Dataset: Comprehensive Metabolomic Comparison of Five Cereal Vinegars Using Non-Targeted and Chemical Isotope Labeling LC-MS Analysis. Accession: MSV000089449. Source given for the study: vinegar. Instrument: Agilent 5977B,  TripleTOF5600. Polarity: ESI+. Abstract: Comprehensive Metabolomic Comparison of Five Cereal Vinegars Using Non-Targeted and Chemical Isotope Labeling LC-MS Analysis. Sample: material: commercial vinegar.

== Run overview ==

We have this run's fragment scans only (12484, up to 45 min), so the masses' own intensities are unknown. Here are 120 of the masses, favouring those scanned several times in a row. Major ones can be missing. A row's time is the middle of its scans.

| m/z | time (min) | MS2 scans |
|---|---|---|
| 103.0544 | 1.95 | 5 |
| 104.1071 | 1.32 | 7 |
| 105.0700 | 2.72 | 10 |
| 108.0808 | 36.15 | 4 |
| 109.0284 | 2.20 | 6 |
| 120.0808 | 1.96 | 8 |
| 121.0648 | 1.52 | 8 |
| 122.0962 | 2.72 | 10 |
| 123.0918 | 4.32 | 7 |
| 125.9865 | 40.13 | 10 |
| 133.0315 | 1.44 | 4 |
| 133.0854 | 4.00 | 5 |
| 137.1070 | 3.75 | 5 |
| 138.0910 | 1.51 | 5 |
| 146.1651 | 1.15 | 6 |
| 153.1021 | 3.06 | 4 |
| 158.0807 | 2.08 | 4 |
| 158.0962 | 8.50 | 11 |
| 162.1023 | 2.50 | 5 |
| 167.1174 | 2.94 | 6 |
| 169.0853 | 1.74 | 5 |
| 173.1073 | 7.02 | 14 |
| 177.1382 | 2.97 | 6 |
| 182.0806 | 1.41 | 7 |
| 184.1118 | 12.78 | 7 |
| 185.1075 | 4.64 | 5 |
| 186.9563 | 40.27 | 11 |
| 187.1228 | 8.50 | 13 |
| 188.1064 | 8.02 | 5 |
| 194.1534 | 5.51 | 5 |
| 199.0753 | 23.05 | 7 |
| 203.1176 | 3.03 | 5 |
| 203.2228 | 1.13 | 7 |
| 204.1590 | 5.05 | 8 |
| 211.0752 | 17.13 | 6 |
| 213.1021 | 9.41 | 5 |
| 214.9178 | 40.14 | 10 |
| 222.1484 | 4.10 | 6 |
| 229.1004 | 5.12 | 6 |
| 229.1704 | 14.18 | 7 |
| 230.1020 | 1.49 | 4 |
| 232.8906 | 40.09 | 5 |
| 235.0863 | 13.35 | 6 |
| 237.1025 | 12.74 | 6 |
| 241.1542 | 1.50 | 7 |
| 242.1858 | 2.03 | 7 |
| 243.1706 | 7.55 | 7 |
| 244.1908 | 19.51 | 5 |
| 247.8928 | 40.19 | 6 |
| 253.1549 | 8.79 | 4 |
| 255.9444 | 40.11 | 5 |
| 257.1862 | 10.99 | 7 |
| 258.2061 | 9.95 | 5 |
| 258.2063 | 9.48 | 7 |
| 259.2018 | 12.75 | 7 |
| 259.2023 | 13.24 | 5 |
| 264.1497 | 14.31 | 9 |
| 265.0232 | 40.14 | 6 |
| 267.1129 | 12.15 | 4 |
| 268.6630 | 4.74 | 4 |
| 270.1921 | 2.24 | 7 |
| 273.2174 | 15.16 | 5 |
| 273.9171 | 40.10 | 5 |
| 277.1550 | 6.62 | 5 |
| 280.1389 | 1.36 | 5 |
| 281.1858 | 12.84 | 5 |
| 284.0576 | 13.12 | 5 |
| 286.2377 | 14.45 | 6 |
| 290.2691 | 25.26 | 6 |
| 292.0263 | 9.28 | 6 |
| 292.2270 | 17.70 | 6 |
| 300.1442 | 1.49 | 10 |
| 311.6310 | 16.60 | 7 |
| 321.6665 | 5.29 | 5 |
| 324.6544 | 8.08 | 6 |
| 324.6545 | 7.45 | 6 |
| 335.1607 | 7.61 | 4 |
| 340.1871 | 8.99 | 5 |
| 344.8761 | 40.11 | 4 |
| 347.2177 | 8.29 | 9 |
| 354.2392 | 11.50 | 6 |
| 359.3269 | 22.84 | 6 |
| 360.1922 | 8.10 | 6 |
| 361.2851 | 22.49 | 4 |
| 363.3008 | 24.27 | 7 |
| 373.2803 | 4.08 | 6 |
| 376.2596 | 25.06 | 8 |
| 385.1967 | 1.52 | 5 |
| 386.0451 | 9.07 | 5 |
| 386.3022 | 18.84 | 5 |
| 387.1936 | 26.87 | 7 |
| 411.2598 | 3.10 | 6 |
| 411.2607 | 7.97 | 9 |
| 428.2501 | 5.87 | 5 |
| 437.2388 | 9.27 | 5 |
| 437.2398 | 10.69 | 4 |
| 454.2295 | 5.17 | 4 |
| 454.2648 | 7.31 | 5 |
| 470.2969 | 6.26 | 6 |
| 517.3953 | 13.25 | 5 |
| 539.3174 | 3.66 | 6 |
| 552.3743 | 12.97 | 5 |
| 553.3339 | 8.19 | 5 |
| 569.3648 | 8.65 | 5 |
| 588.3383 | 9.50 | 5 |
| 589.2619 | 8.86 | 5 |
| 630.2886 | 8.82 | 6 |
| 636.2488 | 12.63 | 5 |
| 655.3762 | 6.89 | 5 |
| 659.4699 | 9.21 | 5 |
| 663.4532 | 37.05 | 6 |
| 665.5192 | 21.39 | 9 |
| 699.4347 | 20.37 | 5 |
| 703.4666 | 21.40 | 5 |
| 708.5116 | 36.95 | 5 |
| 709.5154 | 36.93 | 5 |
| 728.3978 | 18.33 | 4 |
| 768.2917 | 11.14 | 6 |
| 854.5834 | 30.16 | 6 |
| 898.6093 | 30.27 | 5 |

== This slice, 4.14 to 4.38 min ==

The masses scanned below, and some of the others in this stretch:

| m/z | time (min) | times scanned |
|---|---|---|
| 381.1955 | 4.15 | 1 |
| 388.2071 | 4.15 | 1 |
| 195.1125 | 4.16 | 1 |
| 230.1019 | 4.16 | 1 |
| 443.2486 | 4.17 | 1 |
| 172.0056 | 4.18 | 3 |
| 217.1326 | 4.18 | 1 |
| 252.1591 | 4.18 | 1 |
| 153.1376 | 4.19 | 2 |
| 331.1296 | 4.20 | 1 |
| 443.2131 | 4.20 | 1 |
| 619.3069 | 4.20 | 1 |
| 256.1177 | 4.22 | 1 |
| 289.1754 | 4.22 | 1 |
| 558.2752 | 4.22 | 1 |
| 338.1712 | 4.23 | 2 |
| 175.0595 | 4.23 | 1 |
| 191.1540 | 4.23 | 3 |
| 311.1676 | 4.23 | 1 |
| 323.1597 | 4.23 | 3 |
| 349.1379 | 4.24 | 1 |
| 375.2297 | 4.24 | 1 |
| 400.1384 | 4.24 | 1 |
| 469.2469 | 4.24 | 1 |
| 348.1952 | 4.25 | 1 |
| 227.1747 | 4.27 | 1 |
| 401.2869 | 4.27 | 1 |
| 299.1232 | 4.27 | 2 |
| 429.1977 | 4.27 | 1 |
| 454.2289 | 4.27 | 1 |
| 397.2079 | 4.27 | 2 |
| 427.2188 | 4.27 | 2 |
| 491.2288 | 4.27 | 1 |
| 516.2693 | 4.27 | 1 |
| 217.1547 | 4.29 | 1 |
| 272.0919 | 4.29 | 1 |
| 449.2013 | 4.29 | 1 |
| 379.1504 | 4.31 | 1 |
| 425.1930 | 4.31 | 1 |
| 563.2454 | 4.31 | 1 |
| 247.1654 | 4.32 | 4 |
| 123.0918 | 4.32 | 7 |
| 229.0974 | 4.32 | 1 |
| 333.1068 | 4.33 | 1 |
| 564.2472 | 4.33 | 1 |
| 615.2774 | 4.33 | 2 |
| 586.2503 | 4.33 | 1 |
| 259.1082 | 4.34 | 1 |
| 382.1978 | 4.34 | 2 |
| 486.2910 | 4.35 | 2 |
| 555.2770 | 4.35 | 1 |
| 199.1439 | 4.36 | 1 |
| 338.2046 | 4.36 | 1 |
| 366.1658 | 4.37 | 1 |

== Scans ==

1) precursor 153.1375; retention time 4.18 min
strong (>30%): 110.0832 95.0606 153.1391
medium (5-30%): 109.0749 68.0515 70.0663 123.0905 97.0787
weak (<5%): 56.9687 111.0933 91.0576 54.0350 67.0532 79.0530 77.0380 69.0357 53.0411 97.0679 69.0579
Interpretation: Tentative formulas, best first: C9H17N2+ 0.80. If right, neutral C9H16N2, [M+H]+. Under C9H17N2+: fragments: 109.0749 C6H9N2+, 95.0606 C5H7N2+, 70.0663 C4H8N+.

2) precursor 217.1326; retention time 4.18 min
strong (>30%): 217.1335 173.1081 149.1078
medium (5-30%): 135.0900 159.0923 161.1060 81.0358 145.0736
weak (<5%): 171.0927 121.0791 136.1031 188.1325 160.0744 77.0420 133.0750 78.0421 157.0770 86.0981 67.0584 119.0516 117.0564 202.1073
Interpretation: Ion formula probably C13H17N2O+.
Peaks:
  217.1335: precursor
  173.1081: C11H13N2+ (C2H4O lost)
  171.0927: C11H11N2+ (C2H6O lost)
  159.0923: C10H11N2+ (C3H6O lost)
  157.0770: C10H9N2+ (C3H8O lost)
  149.1078: C9H13N2+ (C4H4O lost)
  133.0750: C8H9N2+ (C5H8O lost)

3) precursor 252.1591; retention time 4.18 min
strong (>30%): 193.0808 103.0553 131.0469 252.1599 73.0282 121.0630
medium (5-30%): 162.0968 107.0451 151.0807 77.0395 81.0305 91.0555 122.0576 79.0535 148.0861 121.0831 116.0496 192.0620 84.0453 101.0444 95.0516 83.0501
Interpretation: Ion C14H22NO3+, likely [M+H]+ of C14H21NO3; structure open. Some main peaks are unassigned, so the spectrum may be mixed.

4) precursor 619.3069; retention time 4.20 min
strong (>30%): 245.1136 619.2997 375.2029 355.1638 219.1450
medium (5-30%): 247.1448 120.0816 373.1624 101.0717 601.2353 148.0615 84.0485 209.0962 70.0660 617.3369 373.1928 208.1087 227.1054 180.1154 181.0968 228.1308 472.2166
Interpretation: Small ions: 120.0816 C8H10N+, 101.0717 C4H9N2O+, 70.0660 C4H8N+.

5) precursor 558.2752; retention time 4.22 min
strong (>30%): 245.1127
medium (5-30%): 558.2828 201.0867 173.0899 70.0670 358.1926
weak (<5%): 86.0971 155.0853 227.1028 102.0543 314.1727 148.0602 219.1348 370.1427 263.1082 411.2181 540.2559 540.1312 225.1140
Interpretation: Ion formula probably C24H40N5O10+.
Peaks:
  558.2828: precursor
  358.1926: C11H28N5O8+
  245.1127: C10H17N2O5+
  201.0867: C8H13N2O4+

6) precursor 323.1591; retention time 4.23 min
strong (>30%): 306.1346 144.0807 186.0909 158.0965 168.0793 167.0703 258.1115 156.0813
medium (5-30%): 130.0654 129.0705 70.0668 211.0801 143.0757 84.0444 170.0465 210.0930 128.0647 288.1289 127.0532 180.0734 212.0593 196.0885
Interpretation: Tentative formulas, best first: C16H23N2O5+ 0.82. Under C16H23N2O5+: peaks explained: 306.1346 C16H20NO5+, 258.1115 C15H16NO3+, 210.0930 C14H12NO+, 186.0909 C12H12NO+, 167.0703 C9H11O3+, 158.0965 C11H12N+, 156.0813 C11H10N+, 144.0807 C10H10N+, 130.0654 C9H8N+, 129.0705 C10H9+, 127.0532 C10H7+, 84.0444 C4H6NO+. Precursor loses NH3 to 306.1346.

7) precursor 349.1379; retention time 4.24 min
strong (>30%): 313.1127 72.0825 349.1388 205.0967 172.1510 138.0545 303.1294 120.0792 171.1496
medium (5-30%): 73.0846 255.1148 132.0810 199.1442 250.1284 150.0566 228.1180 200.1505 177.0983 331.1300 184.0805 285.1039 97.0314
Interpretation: Small ions: 132.0810 C9H10N+.

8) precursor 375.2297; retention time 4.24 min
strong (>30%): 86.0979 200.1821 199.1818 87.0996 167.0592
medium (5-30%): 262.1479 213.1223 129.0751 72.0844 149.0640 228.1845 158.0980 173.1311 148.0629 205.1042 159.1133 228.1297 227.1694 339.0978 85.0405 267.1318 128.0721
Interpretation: Ion formula probably C17H32N3O6+. What was isolated is the M+1 isotope of that ion.

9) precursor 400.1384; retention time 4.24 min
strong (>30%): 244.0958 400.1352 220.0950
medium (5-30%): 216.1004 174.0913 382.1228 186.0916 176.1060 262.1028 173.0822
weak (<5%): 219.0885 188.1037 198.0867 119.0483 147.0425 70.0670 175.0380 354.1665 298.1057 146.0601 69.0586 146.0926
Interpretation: Tentative formulas, best first: C13H26N3O9S+ 0.11.

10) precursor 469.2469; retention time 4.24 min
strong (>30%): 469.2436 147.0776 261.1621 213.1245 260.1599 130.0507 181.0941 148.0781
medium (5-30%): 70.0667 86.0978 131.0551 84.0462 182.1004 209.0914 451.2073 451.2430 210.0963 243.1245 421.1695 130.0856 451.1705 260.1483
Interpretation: Ion C21H34N5O7+, likely [M+H]+ of C21H33N5O7; structure open. Class: Polypeptides. What was isolated is the M+1 isotope of that ion.

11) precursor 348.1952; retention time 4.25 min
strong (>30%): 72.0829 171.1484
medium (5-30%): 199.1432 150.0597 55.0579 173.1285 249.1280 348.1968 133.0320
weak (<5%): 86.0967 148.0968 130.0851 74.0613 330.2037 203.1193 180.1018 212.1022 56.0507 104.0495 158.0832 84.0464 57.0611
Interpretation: Ion C15H30N3O4S+, likely [M+H]+ of C15H29N3O4S; structure open.
Ranked candidates for C15H29N3O4S [M+H]+:
  0.39 Val-Val-Met, CSCCC(NC(=O)C(NC(=O)C(N)C(C)C)C(C)C)C(=O)O
  0.61 none of these
Peaks:
  348.1968: precursor
  249.1280: C10H21N2O3S+ (C5H9NO lost)
  199.1432: C10H19N2O2+
  173.1285: C8H17N2O2+
  171.1484: C9H19N2O+
  148.0968: C6H14NO3+
  133.0320: C5H9O2S+
  86.0967: C5H12N+

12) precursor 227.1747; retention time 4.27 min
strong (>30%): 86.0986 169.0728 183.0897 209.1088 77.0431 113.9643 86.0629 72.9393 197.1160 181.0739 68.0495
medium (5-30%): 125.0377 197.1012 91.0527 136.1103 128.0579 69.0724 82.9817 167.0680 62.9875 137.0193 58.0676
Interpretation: Ion formula probably C12H23N2O2+. Some main peaks are unassigned, so the spectrum may be mixed.

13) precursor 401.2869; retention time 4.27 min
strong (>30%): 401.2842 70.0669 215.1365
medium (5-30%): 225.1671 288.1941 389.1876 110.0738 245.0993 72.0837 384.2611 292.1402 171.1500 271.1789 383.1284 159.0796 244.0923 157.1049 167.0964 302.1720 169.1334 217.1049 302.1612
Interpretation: Precursor loses NH3 to 384.2611. Small ions: 171.1500 C9H19N2O+.

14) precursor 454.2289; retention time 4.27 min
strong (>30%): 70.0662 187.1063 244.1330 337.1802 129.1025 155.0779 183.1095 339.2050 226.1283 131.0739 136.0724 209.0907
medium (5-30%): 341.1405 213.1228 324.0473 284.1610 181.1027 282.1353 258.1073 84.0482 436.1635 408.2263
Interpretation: Ion formula probably C20H32N5O7+.
Peaks:
  408.2263: C19H30N5O5+ (CH2O2 lost)
  284.1610: C13H22N3O4+
  282.1353: C14H20NO5+
  258.1073: C10H16N3O5+
  244.1330: C15H18NO2+
  213.1228: C10H17N2O3+
  183.1095: C4H15N4O4+
  136.0724: C3H10N3O3+
  131.0739: C9H9N+•
  129.1025: C6H13N2O+
  70.0662: C4H8N+

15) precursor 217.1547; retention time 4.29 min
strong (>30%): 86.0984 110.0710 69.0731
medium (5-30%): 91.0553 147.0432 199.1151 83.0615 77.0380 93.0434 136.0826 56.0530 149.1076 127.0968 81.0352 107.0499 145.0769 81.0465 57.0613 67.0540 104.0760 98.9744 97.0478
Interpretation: Composition C10H21N2O3+; not identified further. This scan alone may not settle the call. Some main peaks are unassigned, so the spectrum may be mixed.

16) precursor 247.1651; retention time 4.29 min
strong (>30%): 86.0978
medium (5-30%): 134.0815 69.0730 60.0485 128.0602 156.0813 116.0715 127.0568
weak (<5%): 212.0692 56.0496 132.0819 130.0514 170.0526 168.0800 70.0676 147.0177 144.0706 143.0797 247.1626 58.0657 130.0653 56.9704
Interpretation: Ion C11H23N2O4+, likely [M+H]+ of C11H22N2O4; structure open.

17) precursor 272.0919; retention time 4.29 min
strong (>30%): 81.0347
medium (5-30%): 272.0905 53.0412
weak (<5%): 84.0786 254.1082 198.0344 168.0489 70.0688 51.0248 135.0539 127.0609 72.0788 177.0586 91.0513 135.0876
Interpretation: Composition C15H14NO4+; not identified further. This scan alone may not settle the call.
Peaks:
  272.0905: precursor
  81.0347: C5H5O+

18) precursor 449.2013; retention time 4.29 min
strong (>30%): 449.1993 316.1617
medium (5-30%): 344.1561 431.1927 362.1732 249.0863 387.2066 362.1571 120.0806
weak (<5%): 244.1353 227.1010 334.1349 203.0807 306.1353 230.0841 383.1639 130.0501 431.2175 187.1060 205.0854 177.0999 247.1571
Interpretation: Ion C19H30N4NaO7+, likely [M+Na]+ of C19H30N4O7; structure open. Class: Polypeptides. Another ion of the same compound would help confirm this.
Peaks:
  449.1993: precursor
  431.1927: C19H28N4NaO6+ (H2O lost)
  362.1732: C18H24N3O5+
  334.1349: C14H21N3NaO5+
  316.1617: C15H23N3NaO3+
  306.1353: C16H20NO5+
  205.0854: C12H13O3+
  187.1060: C6H16N2NaO3+
  177.0999: C8H14N2NaO+
  130.0501: C5H8NO3+
  120.0806: C8H10N+

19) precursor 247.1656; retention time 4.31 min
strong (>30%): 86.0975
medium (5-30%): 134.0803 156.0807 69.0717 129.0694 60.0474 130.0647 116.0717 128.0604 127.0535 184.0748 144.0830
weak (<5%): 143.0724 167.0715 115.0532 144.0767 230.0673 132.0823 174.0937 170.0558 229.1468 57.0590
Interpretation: Ion C11H23N2O4+, likely [M+H]+ of C11H22N2O4; structure open. Class: Carboxylic acids and derivatives.
Peaks:
  134.0803: C5H12NO3+
  130.0647: C9H8N+
  129.0694: C10H9+
  127.0535: C10H7+
  116.0717: C5H10NO2+
  115.0532: C9H7+
  86.0975: C5H12N+

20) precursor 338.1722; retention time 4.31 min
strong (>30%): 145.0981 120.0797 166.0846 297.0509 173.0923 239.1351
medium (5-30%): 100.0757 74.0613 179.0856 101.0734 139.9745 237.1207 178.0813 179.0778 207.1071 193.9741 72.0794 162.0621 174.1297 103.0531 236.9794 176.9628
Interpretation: Tentatively Thr-Ala-Phe, CC(NC(=O)C(N)C(C)O)C(=O)NC(Cc1ccccc1)C(=O)O or a related isomer (C16H23N3O5, [M+H]+).
Ranked candidates for C16H23N3O5 [M+H]+:
  0.20 Thr-Ala-Phe, CC(NC(=O)C(N)C(C)O)C(=O)NC(Cc1ccccc1)C(=O)O
  0.80 none of these
Peaks:
  179.0856: C14H11+
  178.0813: C5H12N3O4+
  173.0923: C7H13N2O3+
  145.0981: C6H13N2O2+
  120.0797: C8H10N+
  103.0531: C8H7+
  100.0757: C5H10NO+

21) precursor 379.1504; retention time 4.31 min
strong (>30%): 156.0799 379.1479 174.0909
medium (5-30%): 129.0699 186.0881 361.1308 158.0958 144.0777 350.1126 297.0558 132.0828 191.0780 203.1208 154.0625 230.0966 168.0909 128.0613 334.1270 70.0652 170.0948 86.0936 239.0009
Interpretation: Tentative formulas, best first: C18H23N2O7+ 0.19. Small ions: 129.0699 C10H9+, 70.0652 C4H8N+.

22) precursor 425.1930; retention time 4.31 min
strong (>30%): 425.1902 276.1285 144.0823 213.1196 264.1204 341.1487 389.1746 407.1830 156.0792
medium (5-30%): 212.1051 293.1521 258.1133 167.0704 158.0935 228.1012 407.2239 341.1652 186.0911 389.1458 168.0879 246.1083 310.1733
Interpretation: Precursor loses H2O to 407.1830, 2 H2O to 389.1746, C5H8O4 to 293.1521.

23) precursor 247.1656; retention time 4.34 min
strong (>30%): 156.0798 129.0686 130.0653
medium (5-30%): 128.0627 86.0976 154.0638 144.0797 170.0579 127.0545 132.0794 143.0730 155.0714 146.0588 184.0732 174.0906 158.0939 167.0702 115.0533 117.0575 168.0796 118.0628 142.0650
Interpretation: Ion C11H23N2O4+, likely [M+H]+ of C11H22N2O4; structure open.

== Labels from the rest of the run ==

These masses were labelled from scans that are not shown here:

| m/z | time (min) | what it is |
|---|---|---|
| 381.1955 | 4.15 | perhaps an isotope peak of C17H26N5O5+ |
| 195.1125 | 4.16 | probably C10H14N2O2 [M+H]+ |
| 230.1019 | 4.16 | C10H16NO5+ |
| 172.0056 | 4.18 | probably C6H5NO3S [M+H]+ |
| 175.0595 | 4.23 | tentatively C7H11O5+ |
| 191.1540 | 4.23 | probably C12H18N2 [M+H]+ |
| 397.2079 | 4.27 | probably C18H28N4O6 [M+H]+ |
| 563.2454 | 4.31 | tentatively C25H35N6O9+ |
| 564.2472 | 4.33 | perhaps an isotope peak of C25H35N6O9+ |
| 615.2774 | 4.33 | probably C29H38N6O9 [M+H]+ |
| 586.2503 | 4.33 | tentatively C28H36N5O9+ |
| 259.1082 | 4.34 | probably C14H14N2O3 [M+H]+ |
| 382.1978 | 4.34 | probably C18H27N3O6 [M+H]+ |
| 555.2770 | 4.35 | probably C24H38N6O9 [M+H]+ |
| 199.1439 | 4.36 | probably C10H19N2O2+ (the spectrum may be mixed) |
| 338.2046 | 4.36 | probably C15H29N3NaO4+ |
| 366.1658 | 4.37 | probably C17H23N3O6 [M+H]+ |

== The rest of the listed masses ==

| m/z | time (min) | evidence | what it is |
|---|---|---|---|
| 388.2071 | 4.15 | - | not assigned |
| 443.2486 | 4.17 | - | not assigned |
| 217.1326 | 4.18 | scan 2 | tentatively C13H17N2O+ |
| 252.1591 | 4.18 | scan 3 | probably C14H21NO3 [M+H]+ (the spectrum may be mixed) |
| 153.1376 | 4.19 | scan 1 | not assigned |
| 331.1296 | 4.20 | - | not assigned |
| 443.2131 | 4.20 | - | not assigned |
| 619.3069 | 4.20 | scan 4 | not assigned |
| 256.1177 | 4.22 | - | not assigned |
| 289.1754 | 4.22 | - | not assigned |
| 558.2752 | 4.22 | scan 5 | tentatively C24H40N5O10+ |
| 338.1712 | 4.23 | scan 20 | tentatively Thr-Ala-Phe or an isomer, C16H23N3O5 [M+H]+ |
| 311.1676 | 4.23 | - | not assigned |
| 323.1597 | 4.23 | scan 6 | not assigned |
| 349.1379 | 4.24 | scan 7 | not assigned |
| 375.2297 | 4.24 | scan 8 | perhaps an isotope peak of C17H32N3O6+ |
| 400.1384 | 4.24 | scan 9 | not assigned |
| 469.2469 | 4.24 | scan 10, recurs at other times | perhaps an isotope peak of C21H34N5O7+ (perhaps background, or a peak's tail) |
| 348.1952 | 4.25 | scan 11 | probably C15H29N3O4S [M+H]+ |
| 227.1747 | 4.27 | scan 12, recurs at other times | tentatively C12H23N2O2+ (the spectrum may be mixed) (perhaps background, or a peak's tail) |
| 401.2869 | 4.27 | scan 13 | not assigned |
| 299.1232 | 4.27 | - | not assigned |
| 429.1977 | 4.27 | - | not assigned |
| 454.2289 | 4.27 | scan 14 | tentatively C20H32N5O7+ |
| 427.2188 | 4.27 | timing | probably [M+H]+ of the molecule that gives 449.2013 (C19H30N4O7) |
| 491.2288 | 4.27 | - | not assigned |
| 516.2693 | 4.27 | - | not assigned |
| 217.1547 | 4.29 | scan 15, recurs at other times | probably C10H21N2O3+ (the spectrum may be mixed) (perhaps background, or a peak's tail) |
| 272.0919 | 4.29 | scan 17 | probably C15H14NO4+ |
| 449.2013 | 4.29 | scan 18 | probably C19H30N4O7 [M+Na]+ |
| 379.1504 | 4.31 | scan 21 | not assigned |
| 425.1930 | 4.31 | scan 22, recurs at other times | not assigned (perhaps background, or a peak's tail) |
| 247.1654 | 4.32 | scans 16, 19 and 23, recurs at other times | probably C11H22N2O4 [M+H]+ (perhaps background, or a peak's tail) |
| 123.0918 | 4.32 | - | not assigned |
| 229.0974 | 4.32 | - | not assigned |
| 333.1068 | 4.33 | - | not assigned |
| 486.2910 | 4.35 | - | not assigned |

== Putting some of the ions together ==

- At 4.29 min, 2 masses probably come from one molecule, C19H30N4O7: 449.2013 [M+Na]+ and 427.2188 [M+H]+.